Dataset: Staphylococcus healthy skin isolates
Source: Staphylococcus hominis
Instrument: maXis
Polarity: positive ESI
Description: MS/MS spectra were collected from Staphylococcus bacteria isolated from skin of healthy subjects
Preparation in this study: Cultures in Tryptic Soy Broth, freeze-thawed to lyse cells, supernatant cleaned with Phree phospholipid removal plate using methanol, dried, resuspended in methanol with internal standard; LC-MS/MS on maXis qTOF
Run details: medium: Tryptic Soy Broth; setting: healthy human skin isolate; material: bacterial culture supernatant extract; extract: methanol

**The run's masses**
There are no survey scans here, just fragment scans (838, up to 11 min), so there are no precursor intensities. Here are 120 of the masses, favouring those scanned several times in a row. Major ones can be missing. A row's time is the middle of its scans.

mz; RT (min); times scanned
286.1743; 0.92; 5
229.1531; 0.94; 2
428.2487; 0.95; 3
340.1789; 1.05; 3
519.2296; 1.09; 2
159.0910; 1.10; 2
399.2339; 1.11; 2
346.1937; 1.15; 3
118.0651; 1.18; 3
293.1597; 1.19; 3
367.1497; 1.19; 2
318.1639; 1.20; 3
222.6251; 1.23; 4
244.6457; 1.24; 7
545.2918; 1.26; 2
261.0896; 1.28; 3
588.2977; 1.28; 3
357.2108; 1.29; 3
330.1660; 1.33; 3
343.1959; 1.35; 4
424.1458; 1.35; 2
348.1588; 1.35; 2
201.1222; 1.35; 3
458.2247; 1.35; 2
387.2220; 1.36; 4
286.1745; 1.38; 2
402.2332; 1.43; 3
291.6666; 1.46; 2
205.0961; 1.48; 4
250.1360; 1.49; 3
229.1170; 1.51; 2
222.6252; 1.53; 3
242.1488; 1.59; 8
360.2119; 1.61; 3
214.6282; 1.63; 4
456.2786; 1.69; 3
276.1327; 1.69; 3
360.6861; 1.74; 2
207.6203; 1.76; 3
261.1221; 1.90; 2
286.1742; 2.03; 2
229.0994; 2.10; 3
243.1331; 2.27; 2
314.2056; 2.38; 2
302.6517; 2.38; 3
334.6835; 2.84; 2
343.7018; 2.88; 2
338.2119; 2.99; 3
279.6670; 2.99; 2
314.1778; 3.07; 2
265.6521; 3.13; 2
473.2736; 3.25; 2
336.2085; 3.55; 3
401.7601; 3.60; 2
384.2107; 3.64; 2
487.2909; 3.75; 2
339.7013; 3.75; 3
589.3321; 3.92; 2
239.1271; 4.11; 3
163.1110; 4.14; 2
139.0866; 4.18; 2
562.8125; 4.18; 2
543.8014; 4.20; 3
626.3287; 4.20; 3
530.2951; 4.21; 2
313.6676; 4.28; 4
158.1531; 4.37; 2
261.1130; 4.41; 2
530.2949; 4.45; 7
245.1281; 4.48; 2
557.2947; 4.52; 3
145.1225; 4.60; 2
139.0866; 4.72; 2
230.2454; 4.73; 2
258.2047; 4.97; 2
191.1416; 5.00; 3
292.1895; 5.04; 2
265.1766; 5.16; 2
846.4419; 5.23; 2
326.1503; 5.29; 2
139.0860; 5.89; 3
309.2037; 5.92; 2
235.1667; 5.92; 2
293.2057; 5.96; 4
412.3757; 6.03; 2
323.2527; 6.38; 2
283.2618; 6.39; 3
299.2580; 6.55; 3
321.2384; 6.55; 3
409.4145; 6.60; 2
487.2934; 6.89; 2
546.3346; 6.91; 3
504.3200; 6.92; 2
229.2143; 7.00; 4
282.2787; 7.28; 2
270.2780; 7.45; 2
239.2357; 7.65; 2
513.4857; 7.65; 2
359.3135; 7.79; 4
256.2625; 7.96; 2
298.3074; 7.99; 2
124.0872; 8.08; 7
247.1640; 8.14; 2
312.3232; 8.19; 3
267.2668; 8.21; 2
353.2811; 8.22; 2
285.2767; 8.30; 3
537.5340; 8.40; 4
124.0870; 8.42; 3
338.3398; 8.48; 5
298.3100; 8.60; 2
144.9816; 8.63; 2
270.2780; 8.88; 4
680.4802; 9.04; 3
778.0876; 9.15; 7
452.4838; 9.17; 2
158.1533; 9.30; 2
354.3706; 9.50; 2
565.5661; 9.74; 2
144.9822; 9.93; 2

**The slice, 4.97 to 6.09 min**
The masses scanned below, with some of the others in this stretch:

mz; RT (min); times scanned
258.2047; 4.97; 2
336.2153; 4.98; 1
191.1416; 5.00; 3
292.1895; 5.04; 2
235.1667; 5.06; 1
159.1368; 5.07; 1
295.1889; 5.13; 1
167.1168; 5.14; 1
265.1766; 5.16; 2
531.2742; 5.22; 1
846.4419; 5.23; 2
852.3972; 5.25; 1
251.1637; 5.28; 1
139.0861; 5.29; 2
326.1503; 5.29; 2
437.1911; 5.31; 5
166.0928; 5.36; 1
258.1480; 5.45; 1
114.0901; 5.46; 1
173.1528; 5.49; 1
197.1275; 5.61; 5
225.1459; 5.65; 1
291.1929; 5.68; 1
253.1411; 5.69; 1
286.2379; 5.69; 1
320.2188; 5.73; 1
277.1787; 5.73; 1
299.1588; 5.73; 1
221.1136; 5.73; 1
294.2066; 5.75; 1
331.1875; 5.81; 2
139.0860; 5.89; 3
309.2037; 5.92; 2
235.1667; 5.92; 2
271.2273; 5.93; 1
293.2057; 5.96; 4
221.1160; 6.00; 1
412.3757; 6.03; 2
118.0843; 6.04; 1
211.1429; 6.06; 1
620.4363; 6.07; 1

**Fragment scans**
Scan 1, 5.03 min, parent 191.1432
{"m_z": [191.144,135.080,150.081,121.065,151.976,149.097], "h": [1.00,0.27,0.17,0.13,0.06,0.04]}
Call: Ion C13H19O+, likely [M+H]+ of C13H18O; structure open.
Peaks:
- 121.065 C8H9O+ (C5H10 lost)
- 135.080 C9H11O+ (C4H8 lost)
- 149.097 C10H13O+ (C3H6 lost)
- 191.144 precursor
Possible structures for C13H18O [M+H]+ (probability):
- Cc1cc(O)c(C)c2c1CCCC2C (in silico) (0.07)
- 3,3,4,6-tetramethyl-1,2-dihydroinden-5-ol, Cc1cc2c(c(C)c1O)C(C)(C)CC2 (0.06)
- 3,4,8-trimethyl-5,6,7,8-tetrahydronaphthalen-2-ol, Cc1c(O)cc2c(c1C)CCCC2C (0.04)
- something else (0.83)

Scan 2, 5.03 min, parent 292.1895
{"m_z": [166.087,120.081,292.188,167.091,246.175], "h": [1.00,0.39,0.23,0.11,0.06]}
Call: Ion C17H26NO3+, likely [M+H]+ of C17H25NO3; structure open. This scan alone may not settle the call.
Peaks:
- 120.081 C8H10N+ (C9H16O3 lost)
- 166.087 C9H12NO2+ (C8H14O lost)
- 292.188 precursor
Possible structures for C17H25NO3 [M+H]+ (probability):
- Phe-C8:0, CCCCCCCC(=O)NC(Cc1ccccc1)C(=O)O (0.17)
- something else (0.83)

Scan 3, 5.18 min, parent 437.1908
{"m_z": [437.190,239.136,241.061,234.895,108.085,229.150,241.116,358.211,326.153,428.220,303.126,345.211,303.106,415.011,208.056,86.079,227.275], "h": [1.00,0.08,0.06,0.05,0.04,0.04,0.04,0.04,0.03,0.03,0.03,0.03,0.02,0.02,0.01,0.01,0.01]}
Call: Tentative composition C24H30NaO6+. Another ion of the same compound would help confirm this.

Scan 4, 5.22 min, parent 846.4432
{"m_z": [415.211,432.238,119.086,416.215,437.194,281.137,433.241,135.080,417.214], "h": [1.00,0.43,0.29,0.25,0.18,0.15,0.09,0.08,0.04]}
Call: Tentative composition C48H64NO12+. Another ion of the same compound would help confirm this.
Peaks:
- 119.086 C9H11+
- 135.080 C9H11O+
- 281.137 C15H21O5+
- 415.211 C24H31O6+
- 432.238 C24H34NO6+

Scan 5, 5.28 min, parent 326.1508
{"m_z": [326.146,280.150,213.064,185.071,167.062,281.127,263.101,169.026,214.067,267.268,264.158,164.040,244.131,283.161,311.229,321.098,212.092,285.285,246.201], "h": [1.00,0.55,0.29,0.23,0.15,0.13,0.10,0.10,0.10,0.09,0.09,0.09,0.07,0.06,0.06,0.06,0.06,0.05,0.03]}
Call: Ion C18H20N3O3+, likely [M+H]+ of C18H19N3O3; structure open. This scan alone may not settle the call.
Peaks:
- 167.062 C11H7N2+ (C7H13NO3 lost)
- 185.071 C11H9N2O+ (C7H11NO2 lost)
- 213.064 C12H9N2O2+ (C6H11NO lost)
- 244.131 C15H18NO2+ (C3H2N2O lost)
- 281.127 C17H17N2O2+ (CH3NO lost)
- 326.146 precursor

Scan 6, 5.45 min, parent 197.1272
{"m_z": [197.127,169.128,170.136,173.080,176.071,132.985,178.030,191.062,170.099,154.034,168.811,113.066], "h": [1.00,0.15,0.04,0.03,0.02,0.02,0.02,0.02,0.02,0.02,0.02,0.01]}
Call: Tentative composition C10H17N2O2+. This scan alone may not settle the call.

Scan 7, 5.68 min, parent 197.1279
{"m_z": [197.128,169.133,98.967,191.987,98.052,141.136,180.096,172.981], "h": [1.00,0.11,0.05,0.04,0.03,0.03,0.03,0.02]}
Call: Tentative composition C10H17N2O2+.

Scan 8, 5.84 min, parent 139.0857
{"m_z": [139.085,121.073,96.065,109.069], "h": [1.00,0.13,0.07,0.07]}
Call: Composition C7H11N2O+; not identified further. This scan alone may not settle the call.

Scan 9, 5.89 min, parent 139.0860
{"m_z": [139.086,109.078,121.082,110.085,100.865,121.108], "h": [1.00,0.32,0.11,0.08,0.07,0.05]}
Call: Composition C7H11N2O+; not identified further. This scan alone may not settle the call.

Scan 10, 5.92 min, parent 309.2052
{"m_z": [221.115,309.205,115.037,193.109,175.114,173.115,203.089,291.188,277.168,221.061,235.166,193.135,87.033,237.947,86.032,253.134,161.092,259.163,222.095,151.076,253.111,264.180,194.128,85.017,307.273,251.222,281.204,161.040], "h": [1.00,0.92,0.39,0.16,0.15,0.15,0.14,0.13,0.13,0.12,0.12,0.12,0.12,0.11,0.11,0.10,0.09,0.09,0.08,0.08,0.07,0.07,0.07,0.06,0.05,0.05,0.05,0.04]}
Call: Tentative composition C18H29O4+. This scan alone may not settle the call.
Peaks:
- 115.037 C5H7O3+ (C13H22O lost)
- 151.076 C9H11O2+ (C9H18O2 lost)
- 173.115 C9H17O3+ (C9H12O lost)
- 221.115 C13H17O3+ (C5H12O lost)
- 309.205 precursor

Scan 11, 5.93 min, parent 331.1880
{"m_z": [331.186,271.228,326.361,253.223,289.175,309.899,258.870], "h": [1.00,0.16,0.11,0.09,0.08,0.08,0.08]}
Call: Tentative composition C18H28NaO4+. Another ion of the same compound would help confirm this.

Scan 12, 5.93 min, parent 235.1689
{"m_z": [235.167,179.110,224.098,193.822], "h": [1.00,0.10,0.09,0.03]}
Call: Composition C15H23O2+; not identified further. This scan alone may not settle the call.

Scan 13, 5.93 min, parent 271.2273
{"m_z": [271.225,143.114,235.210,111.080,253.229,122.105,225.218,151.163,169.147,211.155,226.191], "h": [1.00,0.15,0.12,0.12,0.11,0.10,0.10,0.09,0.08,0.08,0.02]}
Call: Tentative composition C16H31O3+. This scan alone may not settle the call.

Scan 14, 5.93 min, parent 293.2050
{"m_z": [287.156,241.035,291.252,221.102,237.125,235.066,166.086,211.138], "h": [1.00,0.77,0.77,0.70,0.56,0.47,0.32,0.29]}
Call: Tentative composition C16H30NaO3+. Another ion of the same compound would help confirm this.

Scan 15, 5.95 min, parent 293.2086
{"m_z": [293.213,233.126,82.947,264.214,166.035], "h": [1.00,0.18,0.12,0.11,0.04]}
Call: Tentative composition C18H29O3+. This scan alone may not settle the call.

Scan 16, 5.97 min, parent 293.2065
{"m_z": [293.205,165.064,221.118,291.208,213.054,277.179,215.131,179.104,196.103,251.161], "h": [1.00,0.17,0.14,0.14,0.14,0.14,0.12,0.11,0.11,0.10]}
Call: Tentative composition C16H30NaO3+. Another ion of the same compound would help confirm this.

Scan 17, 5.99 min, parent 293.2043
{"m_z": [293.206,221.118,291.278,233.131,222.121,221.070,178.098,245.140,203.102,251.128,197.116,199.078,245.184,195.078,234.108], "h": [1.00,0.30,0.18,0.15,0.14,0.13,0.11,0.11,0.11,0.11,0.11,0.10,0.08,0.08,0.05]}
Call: Tentative composition C16H30NaO3+. Another ion of the same compound would help confirm this.

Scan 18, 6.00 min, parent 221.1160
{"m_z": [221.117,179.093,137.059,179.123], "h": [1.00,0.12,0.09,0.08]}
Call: Composition C13H17O3+; not identified further. This scan alone may not settle the call.

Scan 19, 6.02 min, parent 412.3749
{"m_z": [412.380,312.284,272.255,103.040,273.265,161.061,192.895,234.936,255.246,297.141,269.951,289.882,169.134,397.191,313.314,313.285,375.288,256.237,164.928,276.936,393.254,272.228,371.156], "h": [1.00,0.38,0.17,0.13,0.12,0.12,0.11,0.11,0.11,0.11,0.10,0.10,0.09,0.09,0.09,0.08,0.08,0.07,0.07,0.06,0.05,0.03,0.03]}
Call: Composition C25H50NO3+; not identified further. This scan alone may not settle the call.

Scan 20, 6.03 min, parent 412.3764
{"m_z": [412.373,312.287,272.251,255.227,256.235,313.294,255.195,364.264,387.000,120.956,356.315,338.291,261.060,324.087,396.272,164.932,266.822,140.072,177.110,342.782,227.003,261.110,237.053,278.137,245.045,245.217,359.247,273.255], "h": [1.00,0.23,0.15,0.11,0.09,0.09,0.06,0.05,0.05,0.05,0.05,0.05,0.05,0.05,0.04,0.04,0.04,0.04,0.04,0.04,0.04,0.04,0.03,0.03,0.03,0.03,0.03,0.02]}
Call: Composition C25H50NO3+; not identified further. This scan alone may not settle the call.

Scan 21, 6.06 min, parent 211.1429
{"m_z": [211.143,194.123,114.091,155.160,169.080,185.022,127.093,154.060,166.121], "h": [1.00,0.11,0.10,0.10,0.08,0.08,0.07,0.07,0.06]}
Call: Tentative composition C11H19N2O2+. This scan alone may not settle the call.

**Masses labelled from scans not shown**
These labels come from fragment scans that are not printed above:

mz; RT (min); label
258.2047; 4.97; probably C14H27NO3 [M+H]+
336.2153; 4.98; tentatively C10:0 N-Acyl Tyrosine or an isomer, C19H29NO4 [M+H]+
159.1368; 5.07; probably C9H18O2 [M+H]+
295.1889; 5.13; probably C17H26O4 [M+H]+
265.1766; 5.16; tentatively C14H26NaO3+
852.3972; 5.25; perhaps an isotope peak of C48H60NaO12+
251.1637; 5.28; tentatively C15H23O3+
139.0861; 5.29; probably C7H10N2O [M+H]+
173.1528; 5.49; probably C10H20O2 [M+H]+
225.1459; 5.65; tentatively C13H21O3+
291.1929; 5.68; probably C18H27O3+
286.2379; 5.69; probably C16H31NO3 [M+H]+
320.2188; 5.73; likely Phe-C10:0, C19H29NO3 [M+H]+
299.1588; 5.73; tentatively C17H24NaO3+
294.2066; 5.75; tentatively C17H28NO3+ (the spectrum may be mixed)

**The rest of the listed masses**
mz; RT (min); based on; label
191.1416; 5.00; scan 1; probably C13H18O [M+H]+
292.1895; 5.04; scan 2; probably C17H25NO3 [M+H]+
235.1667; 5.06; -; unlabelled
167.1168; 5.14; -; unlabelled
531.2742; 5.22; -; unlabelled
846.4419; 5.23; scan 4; tentatively C48H64NO12+
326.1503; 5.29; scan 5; probably C18H19N3O3 [M+H]+
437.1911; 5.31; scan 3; tentatively C24H30NaO6+
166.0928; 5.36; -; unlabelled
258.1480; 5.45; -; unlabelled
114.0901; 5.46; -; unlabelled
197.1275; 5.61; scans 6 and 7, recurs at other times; tentatively C10H17N2O2+ (perhaps background, or a peak's tail)
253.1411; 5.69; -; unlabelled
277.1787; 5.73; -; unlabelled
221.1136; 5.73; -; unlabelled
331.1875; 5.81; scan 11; tentatively C18H28NaO4+
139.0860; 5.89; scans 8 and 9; probably C7H11N2O+
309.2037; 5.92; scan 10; tentatively C18H29O4+
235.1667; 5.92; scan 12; probably C15H23O2+
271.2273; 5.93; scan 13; tentatively C16H31O3+
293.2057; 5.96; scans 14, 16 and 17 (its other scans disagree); tentatively C16H30NaO3+
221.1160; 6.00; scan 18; probably C13H17O3+
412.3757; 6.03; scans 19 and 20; probably C25H50NO3+
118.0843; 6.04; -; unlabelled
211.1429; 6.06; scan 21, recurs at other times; tentatively C11H19N2O2+ (perhaps background, or a peak's tail)
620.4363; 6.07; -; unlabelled